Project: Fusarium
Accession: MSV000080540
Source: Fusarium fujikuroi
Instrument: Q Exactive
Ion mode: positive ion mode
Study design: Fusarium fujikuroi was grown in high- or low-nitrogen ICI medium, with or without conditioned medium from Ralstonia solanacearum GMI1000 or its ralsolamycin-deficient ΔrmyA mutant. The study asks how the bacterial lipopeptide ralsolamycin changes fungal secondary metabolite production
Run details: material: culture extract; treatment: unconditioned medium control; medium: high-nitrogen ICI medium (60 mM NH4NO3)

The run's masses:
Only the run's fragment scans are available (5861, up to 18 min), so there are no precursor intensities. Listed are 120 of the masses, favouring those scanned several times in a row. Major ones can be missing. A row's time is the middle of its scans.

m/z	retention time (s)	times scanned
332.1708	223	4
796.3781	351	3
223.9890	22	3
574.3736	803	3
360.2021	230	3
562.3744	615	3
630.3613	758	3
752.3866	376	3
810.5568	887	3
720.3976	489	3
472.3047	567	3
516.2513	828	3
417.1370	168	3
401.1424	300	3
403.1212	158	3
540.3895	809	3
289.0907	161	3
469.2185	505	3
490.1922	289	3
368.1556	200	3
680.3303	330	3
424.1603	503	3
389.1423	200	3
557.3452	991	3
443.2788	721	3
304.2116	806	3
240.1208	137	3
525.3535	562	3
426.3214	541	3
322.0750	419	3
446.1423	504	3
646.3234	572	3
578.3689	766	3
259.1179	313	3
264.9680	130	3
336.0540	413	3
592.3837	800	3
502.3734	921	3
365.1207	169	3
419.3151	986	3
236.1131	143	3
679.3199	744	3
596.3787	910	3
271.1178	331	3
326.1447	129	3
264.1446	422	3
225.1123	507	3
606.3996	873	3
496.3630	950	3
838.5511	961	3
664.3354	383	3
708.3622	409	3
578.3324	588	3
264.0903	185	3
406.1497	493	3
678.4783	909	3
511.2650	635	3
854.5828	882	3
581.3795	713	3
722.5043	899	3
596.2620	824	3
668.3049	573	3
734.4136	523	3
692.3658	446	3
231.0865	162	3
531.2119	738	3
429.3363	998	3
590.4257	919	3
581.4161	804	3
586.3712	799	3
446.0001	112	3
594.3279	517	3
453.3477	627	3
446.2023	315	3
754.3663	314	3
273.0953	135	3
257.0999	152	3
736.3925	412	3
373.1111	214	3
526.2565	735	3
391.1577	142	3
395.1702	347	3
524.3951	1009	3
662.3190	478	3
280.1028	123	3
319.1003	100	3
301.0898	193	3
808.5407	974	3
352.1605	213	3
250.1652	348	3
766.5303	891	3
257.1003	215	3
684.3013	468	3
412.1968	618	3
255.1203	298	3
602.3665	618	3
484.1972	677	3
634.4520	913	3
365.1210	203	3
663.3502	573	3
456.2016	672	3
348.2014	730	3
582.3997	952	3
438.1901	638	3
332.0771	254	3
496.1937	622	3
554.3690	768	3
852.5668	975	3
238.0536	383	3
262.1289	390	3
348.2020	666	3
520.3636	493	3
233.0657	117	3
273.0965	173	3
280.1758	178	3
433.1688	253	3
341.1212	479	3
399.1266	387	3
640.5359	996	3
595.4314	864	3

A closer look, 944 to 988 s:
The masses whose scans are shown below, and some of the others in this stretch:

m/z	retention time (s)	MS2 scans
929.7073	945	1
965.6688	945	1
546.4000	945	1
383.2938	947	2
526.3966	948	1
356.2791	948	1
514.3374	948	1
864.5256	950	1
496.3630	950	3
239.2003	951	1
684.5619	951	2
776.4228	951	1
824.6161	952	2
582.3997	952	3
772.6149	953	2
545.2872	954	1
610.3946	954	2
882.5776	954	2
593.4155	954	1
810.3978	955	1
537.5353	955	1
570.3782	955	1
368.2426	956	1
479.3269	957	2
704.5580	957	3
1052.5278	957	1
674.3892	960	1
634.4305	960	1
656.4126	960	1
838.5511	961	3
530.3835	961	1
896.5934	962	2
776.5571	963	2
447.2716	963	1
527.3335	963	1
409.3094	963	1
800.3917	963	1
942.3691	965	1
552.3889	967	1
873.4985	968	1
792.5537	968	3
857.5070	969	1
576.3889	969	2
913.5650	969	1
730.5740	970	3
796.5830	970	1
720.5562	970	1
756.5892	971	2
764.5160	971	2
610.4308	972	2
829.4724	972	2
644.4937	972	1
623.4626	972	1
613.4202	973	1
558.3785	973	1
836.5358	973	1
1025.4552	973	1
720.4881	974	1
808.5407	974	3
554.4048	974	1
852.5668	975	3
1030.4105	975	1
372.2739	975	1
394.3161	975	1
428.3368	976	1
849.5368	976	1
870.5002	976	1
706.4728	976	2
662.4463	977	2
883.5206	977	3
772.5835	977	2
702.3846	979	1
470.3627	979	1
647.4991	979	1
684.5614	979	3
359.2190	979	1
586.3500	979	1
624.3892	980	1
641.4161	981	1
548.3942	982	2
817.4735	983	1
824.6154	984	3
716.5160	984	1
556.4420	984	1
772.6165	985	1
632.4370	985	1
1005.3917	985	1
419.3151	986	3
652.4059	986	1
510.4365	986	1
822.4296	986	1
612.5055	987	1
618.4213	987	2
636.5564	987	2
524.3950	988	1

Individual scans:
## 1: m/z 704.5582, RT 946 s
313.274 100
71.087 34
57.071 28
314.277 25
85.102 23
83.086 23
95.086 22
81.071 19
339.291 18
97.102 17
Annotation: Probably PE O-34:1, C39H78NO7P, as [M+H]+. (p = 0.90).
Peak assignments: 71.087: C5H11+; 81.071: C6H9+; 83.086: C6H11+; 85.102: C6H13+; 95.086: C7H11+; 97.102: C7H13+; 313.274: C19H37O3+; 339.291: C21H39O3+

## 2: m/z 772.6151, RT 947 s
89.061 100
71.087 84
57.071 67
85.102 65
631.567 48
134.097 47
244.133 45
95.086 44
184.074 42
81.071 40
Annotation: Low-mass fragments fit 134.097 C9H12N+, 95.086 C7H11+, 89.061 C4H9O2+, 85.102 C6H13+, 81.071 C6H9+. No confident formula. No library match.

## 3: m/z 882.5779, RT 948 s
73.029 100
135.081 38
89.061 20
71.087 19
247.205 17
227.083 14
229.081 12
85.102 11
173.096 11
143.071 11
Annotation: Low-mass fragments fit 135.081 C9H11O+, 89.061 C4H9O2+, 85.102 C6H13+. No confident formula. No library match.

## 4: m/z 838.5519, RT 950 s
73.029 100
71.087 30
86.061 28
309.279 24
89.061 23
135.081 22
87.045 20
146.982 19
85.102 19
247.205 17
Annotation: Best ion formula, uncertain: C42H80NO15+. (p = 0.78).
Peak assignments: 71.087: C5H11+; 73.029: C3H5O2+; 85.102: C6H13+; 87.045: C4H7O2+; 89.061: C4H9O2+; 135.081: C9H11O+; 247.205: C17H27O+; 309.279: C20H37O2+

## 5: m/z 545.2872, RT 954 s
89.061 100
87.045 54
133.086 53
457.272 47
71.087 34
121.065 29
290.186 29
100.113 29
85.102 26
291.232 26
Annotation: Low-mass fragments fit 133.086 C6H13O3+, 121.065 C8H9O+, 100.113 C6H14N+, 89.061 C4H9O2+, 87.045 C4H7O2+, 85.102 C6H13+. No confident formula. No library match.

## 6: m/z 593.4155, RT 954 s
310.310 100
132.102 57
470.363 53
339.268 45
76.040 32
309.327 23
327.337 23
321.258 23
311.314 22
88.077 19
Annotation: Ion C33H57N2O7+, likely [M+NH4]+ of C33H53NO7; structure open. (p = 0.72). Likely class: Steroids and steroid derivatives.
Peak assignments: 76.040: C2H6NO2+; 88.077: C4H10NO+; 132.102: C6H14NO2+; 309.327: C20H41N2+; 310.310: C20H40NO+; 321.258: C24H33+; 327.337: C20H43N2O+; 339.268: C24H35O+; 470.363: C30H48NO3+

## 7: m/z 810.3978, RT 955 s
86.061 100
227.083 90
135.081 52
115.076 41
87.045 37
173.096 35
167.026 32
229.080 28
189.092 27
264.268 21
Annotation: Low-mass fragments fit 135.081 C9H11O+, 115.076 C6H11O2+, 87.045 C4H7O2+, 86.061 C4H8NO+. No confident formula. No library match.

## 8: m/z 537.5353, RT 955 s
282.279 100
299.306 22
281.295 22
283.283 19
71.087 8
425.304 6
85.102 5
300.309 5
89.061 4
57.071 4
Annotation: [M+H]+ of C34H68N2O2; a weak lead is N-[2-(hexadecanoylamino)ethyl]hexadecanamide, CCCCCCCCCCCCCCCC(=O)NCCNC(=O)CCCCCCCCCCCCCCC or something close to it. (p = 0.63). Likely class: Fatty Acyls.
Peak assignments: 71.087: C5H11+; 85.102: C6H13+; 281.295: C18H37N2+; 282.279: C18H36NO+; 299.306: C18H39N2O+

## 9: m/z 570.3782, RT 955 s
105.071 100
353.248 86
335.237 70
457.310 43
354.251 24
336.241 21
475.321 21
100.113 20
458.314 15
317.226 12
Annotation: The ion is C34H52NO6+. (p = 0.99).
Peak assignments: 105.071: C8H9+; 317.226: C24H29+; 335.237: C24H31O+; 353.248: C24H33O2+; 457.310: C32H41O2+; 475.321: C32H43O3+

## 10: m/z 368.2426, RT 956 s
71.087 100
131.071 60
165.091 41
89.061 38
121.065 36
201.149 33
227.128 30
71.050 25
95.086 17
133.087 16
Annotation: Ion C20H34NO5+, likely [M+NH4]+ of C20H30O5; structure open. (p = 0.86).
Peak assignments: 71.050: C4H7O+; 71.087: C5H11+; 95.086: C7H11+; 121.065: C8H9O+; 131.071: C6H11O3+; 165.091: C10H13O2+; 201.149: C11H21O3+; 227.128: C12H19O4+

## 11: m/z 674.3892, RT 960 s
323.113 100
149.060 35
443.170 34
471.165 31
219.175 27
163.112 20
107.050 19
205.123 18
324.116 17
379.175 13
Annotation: Ion C37H56NO10+, likely [M+NH4]+ of C37H52O10; structure open. (p = 0.94).
Peak assignments: 107.050: C7H7O+; 149.060: C9H9O2+; 163.112: C11H15O+; 205.123: C13H17O2+; 219.175: C15H23O+; 323.113: C16H19O7+; 379.175: C20H27O7+; 443.170: C24H27O8+

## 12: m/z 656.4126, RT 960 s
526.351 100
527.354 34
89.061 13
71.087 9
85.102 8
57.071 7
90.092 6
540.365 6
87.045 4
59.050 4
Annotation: Best ion formula, uncertain: C36H59NNaO8+. This ion alone may not settle the call. (p = 0.75).
Peak assignments: 57.071: C4H9+; 59.050: C3H7O+; 71.087: C5H11+; 85.102: C6H13+; 87.045: C4H7O2+; 90.092: C4H12NO+; 526.351: C30H49NNaO5+

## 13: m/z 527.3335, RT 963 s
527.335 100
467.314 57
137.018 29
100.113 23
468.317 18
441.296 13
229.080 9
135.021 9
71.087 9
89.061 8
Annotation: Ion C30H48NaO6+, likely [M+Na]+ of C30H48O6; structure open. (p = 0.95).
Peak assignments: 71.087: C5H11+; 467.314: C28H44NaO4+ loss of C2H4O2; 527.335: C30H48NaO6+ precursor

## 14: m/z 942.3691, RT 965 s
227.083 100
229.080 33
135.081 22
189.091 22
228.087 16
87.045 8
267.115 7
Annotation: Low-mass fragments fit 135.081 C9H11O+, 87.045 C4H7O2+. No confident formula. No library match.

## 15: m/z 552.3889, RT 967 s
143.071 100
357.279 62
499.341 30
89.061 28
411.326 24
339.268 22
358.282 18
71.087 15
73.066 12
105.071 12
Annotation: Ion C31H54NO7+, likely [M+NH4]+ of C31H50O7; structure open. (p = 0.94). Likely class: Steroids and steroid derivatives.
Peak assignments: 71.087: C5H11+; 73.066: C4H9O+; 105.071: C8H9+; 357.279: C24H37O2+; 411.326: C28H43O2+; 499.341: C31H47O5+ loss of 2 H2O + NH3

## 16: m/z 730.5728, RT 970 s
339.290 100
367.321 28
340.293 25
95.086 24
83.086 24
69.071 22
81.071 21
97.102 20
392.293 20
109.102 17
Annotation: The ion is C41H81NO7P+. (p = 1.00).
Peak assignments: 69.071: C5H9+; 81.071: C6H9+; 83.086: C6H11+; 95.086: C7H11+; 97.102: C7H13+; 109.102: C8H13+; 339.290: C21H39O3+; 367.321: C23H43O3+; 392.293: C20H43NO4P+

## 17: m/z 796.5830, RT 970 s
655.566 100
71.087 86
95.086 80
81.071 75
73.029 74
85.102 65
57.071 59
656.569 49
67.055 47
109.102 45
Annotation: phosphatidylethanolamine; PE 40:4; C45H82NO8P; [M+H]+. Only the total of carbons and double bonds is known.
Peak assignments: 67.055: C5H7+; 71.087: C5H11+; 73.029: C3H5O2+; 81.071: C6H9+; 85.102: C6H13+; 95.086: C7H11+; 109.102: C8H13+; 655.566: C43H75O4+

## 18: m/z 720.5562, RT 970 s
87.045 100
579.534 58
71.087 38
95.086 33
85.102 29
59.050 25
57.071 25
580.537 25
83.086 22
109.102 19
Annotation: phosphatidylethanolamine; PE 34:0; C39H78NO8P; [M+H]+.
Peak assignments: 59.050: C3H7O+; 71.087: C5H11+; 83.086: C6H11+; 85.102: C6H13+; 87.045: C4H7O2+; 95.086: C7H11+; 109.102: C8H13+; 579.534: C37H71O4+

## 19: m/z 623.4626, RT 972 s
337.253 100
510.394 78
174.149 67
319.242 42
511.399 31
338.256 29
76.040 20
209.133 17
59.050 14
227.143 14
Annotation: Ion C35H63N2O7+, likely [M+NH4]+ of C35H59NO7; structure open. (p = 0.99). Likely class: Steroids and steroid derivatives.
Peak assignments: 76.040: C2H6NO2+; 174.149: C9H20NO2+; 209.133: C16H17+; 227.143: C16H19O+; 319.242: C24H31+; 337.253: C24H33O+; 510.394: C33H52NO3+

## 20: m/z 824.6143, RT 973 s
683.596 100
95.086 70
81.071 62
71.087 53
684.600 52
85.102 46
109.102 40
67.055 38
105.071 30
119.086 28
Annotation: The ion is C47H87NO8P+. (p = 0.99). Likely class: Glycerophospholipids.
Peak assignments: 67.055: C5H7+; 71.087: C5H11+; 81.071: C6H9+; 85.102: C6H13+; 95.086: C7H11+; 105.071: C8H9+; 109.102: C8H13+; 119.086: C9H11+; 683.596: C45H79O4+

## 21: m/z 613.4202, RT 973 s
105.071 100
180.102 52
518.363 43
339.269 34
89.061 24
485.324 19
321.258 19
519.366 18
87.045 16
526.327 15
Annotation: Ion C36H57N2O6+, likely [M+NH4]+ of C36H53NO6; structure open. (p = 0.97). Likely class: Steroids and steroid derivatives.
Peak assignments: 87.045: C4H7O2+; 105.071: C8H9+; 180.102: C10H14NO2+; 321.258: C24H33+; 339.269: C24H35O+; 518.363: C34H48NO3+

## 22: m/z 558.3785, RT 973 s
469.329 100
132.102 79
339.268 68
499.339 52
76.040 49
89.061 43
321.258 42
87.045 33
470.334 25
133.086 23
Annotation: Low-mass fragments fit 133.086 C6H13O3+, 132.102 C6H14NO2+, 89.061 C4H9O2+, 87.045 C4H7O2+, 76.040 C2H6NO2+. No confident formula. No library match.

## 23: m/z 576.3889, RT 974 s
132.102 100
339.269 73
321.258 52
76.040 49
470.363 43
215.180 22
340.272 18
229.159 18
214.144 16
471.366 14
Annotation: The ion is C33H54NO7+. This ion alone may not settle the call. (p = 0.92).
Peak assignments: 76.040: C2H6NO2+; 132.102: C6H14NO2+; 214.144: C11H20NO3+; 215.180: C16H23+; 229.159: C16H21O+; 321.258: C24H33+; 339.269: C24H35O+; 470.363: C30H48NO3+

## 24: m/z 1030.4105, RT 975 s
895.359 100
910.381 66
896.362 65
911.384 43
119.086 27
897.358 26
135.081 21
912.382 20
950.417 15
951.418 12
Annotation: Low-mass fragments fit 135.081 C9H11O+, 119.086 C9H11+. No confident formula. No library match.

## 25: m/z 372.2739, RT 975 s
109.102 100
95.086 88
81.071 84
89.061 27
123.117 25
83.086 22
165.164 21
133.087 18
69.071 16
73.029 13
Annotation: Ion C20H38NO5+, likely [M+NH4]+ of C20H34O5; structure open. (p = 0.95).
Peak assignments: 69.071: C5H9+; 73.029: C3H5O2+; 81.071: C6H9+; 83.086: C6H11+; 95.086: C7H11+; 109.102: C8H13+; 123.117: C9H15+; 165.164: C12H21+

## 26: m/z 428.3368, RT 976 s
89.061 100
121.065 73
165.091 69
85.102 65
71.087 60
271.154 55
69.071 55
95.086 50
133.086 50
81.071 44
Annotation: Best ion formula, uncertain: C24H46NO5+. (p = 0.82).
Peak assignments: 69.071: C5H9+; 71.087: C5H11+; 81.071: C6H9+; 85.102: C6H13+; 95.086: C7H11+; 121.065: C8H9O+; 165.091: C10H13O2+; 271.154: C14H23O5+

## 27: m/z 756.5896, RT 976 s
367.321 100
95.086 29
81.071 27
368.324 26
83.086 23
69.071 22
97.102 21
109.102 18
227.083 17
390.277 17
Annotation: Ion C43H83NO7P+, likely [M+H]+ of C43H82NO7P; structure open. (p = 0.98).
Peak assignments: 69.071: C5H9+; 81.071: C6H9+; 83.086: C6H11+; 95.086: C7H11+; 97.102: C7H13+; 109.102: C8H13+; 227.083: C11H16O3P+; 367.321: C23H43O3+; 390.277: C20H41NO4P+

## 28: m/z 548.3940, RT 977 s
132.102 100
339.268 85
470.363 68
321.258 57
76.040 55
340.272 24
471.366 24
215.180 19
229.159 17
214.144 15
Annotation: Ion C32H54NO6+, likely [M+H]+ of C32H53NO6; structure open. (p = 0.97). Likely class: Steroids and steroid derivatives.
Peak assignments: 76.040: C2H6NO2+; 132.102: C6H14NO2+; 214.144: C11H20NO3+; 215.180: C16H23+; 229.159: C16H21O+; 339.268: C24H35O+; 470.363: C30H48NO3+ loss of C2H6O3

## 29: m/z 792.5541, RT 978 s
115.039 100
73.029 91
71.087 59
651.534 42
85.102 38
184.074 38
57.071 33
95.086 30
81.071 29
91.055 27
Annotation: The ion is C45H79NO8P+. (p = 0.99). Likely class: Glycerophospholipids.
Peak assignments: 71.087: C5H11+; 73.029: C3H5O2+; 81.071: C6H9+; 85.102: C6H13+; 91.055: C7H7+; 95.086: C7H11+; 115.039: C5H7O3+; 184.074: C5H15NO4P+

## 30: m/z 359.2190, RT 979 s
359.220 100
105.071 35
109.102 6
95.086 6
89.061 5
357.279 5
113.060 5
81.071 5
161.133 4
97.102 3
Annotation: Ion C20H32NaO4+, likely [M+Na]+ of C20H32O4; structure open. (p = 0.96).
Peak assignments: 81.071: C6H9+; 95.086: C7H11+; 97.102: C7H13+; 105.071: C8H9+; 109.102: C8H13+; 113.060: C6H9O2+; 161.133: C12H17+; 359.220: C20H32NaO4+ precursor

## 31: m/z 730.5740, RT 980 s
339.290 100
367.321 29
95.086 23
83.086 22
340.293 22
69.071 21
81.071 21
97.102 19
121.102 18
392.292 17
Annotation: The ion is C41H81NO7P+. (p = 1.00).
Peak assignments: 69.071: C5H9+; 81.071: C6H9+; 83.086: C6H11+; 95.086: C7H11+; 97.102: C7H13+; 121.102: C9H13+; 339.290: C21H39O3+; 367.321: C23H43O3+; 392.292: C20H43NO4P+

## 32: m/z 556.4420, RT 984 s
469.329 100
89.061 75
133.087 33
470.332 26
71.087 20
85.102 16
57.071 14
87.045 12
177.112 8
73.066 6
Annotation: Ion C28H62NO9+, likely [M+NH4]+ of C28H58O9; structure open. (p = 1.00). Likely class: Organooxygen compounds.
Peak assignments: 71.087: C5H11+; 73.066: C4H9O+; 85.102: C6H13+; 87.045: C4H7O2+; 89.061: C4H9O2+; 133.087: C6H13O3+; 177.112: C8H17O4+
Ranked candidates for C28H58O9 [M+NH4]+: Octaethylene glycol monododecyl ether, CCCCCCCCCCCCOCCOCCOCCOCCOCCOCCOCCOCCO: 0.50; CCCCCCOCCOCCOCCOCCOCCOCCOCCOCCOCCCCCC: 0.05; CCCCCCCCCCCCC(O)COCCOCCOCCOCCOCCOCCOCCO: 0.05; something else: 0.40

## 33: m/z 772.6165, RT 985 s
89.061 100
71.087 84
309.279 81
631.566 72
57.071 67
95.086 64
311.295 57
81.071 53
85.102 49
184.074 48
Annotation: Low-mass fragments fit 95.086 C7H11+, 89.061 C4H9O2+, 85.102 C6H13+, 81.071 C6H9+. No confident formula. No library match.

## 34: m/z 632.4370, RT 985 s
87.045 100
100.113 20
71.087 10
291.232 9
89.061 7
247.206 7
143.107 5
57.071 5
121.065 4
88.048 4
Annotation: The ion is C33H62NO10+. (p = 0.95). Likely class: Phenol ethers.
Peak assignments: 71.087: C5H11+; 87.045: C4H7O2+; 89.061: C4H9O2+; 121.065: C8H9O+; 143.107: C8H15O2+; 247.206: C17H27O+; 291.232: C19H31O2+

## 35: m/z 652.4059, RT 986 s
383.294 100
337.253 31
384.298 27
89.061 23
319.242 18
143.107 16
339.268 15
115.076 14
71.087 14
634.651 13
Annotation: Best ion formula, uncertain: C35H58NO10+. (p = 0.58).
Peak assignments: 71.087: C5H11+; 115.076: C6H11O2+; 143.107: C8H15O2+; 319.242: C24H31+; 337.253: C24H33O+; 339.268: C24H35O+; 383.294: C26H39O2+

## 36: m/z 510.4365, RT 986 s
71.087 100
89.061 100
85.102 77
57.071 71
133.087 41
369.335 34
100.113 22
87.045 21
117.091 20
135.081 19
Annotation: The ion is C27H60NO7+. (p = 0.99). Likely class: Organooxygen compounds.
Peak assignments: 57.071: C4H9+; 71.087: C5H11+; 85.102: C6H13+; 87.045: C4H7O2+; 117.091: C6H13O2+; 135.081: C9H11O+

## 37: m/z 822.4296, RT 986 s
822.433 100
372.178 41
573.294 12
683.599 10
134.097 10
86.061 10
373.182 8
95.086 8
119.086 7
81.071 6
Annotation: Low-mass fragments fit 134.097 C9H12N+, 119.086 C9H11+, 95.086 C7H11+, 86.061 C4H8NO+, 81.071 C6H9+. No confident formula. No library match.

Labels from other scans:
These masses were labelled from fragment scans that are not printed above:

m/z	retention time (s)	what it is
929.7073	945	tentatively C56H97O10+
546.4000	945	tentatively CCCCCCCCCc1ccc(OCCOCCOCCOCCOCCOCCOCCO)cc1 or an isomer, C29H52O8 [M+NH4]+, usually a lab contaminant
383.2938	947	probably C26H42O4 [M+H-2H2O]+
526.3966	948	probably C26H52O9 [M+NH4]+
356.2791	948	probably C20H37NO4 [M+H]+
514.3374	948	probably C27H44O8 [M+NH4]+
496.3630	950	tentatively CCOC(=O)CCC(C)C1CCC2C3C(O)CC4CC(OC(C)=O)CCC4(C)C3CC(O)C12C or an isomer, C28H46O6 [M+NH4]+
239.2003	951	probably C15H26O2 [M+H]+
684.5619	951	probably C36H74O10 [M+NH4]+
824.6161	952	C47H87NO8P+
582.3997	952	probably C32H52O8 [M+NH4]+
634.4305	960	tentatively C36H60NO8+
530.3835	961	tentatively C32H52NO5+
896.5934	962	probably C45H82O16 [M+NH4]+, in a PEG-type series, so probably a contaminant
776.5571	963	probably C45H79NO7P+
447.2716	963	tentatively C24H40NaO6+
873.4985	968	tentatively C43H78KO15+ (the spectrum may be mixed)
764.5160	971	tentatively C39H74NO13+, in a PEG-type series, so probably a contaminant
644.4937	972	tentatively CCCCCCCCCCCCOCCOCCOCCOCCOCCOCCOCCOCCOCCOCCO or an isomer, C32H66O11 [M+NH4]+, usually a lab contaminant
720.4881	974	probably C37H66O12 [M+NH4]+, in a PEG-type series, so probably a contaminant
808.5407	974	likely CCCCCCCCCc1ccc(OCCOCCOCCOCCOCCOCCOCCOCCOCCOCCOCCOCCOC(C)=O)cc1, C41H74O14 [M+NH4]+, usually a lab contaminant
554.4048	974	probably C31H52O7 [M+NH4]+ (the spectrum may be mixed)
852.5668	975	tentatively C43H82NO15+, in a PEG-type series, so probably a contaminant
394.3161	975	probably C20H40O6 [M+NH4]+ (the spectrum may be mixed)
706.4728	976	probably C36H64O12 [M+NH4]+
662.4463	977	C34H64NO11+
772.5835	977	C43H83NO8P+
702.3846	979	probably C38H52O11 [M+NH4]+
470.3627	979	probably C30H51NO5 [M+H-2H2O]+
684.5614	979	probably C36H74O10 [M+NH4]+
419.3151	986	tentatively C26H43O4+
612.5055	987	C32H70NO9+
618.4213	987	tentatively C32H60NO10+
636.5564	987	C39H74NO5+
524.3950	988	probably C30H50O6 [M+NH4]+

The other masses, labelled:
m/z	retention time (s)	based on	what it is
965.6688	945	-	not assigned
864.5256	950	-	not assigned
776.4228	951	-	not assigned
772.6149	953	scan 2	not assigned
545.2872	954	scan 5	not assigned
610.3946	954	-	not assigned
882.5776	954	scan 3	not assigned
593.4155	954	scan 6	probably C33H53NO7 [M+NH4]+
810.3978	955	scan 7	not assigned
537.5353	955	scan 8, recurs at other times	tentatively N-[2-(hexadecanoylamino)ethyl]hexadecanamide or an isomer, C34H68N2O2 [M+H]+, usually a lab contaminant (perhaps background, or a peak's tail)
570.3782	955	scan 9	C34H52NO6+
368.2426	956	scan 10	probably C20H30O5 [M+NH4]+
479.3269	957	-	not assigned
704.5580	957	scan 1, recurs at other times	likely PE O-34:1, C39H78NO7P [M+H]+ (perhaps background, or a peak's tail)
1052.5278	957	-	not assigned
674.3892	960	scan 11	probably C37H52O10 [M+NH4]+
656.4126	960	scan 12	tentatively C36H59NNaO8+
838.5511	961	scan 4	tentatively C42H80NO15+
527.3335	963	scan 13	probably C30H48O6 [M+Na]+
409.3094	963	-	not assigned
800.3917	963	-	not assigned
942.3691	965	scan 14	not assigned
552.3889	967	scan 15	probably C31H50O7 [M+NH4]+
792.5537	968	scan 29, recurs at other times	C45H79NO8P+ (perhaps background, or a peak's tail)
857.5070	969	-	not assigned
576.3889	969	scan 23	probably C33H54NO7+
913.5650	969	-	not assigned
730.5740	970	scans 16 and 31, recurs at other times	C41H81NO7P+ (perhaps background, or a peak's tail)
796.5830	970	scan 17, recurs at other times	PE 40:4, C45H82NO8P [M+H]+ (perhaps background, or a peak's tail)
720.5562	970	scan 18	PE 34:0, C39H78NO8P [M+H]+
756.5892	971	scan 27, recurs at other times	probably C43H82NO7P [M+H]+ (perhaps background, or a peak's tail)
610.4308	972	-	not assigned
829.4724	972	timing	probably [M+K]+ of the molecule that gives 808.5407 (C41H74O14), usually a lab contaminant
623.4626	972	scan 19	probably C35H59NO7 [M+NH4]+
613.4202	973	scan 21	probably C36H53NO6 [M+NH4]+
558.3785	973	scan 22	not assigned
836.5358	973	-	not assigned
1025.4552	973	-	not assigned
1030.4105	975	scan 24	not assigned
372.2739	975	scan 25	probably C20H34O5 [M+NH4]+
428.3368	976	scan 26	tentatively C24H46NO5+
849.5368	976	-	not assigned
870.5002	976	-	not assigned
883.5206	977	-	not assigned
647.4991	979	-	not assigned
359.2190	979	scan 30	probably C20H32O4 [M+Na]+
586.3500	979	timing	probably [M+K]+ of the molecule that gives 548.3942 (C32H53NO6)
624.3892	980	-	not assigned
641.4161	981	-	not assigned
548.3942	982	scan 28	probably C32H53NO6 [M+H]+
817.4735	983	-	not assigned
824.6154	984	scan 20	C47H87NO8P+
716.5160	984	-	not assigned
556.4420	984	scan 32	probably C28H58O9 [M+NH4]+
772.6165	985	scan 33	not assigned
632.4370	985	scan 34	C33H62NO10+
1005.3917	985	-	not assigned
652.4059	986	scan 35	tentatively C35H58NO10+
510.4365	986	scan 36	C27H60NO7+
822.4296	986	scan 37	not assigned

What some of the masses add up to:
- At 974 s, 2 masses probably come from one molecule, likely CCCCCCCCCc1ccc(OCCOCCOCCOCCOCCOCCOCCOCCOCCOCCOCCOCCOC(C)=O)cc1 (C41H74O14), usually a lab contaminant: 808.5407 [M+NH4]+ and 829.4724 [M+K]+.
- At 982 s, 2 masses probably come from one molecule, C32H53NO6: 548.3942 [M+H]+ and 586.3500 [M+K]+.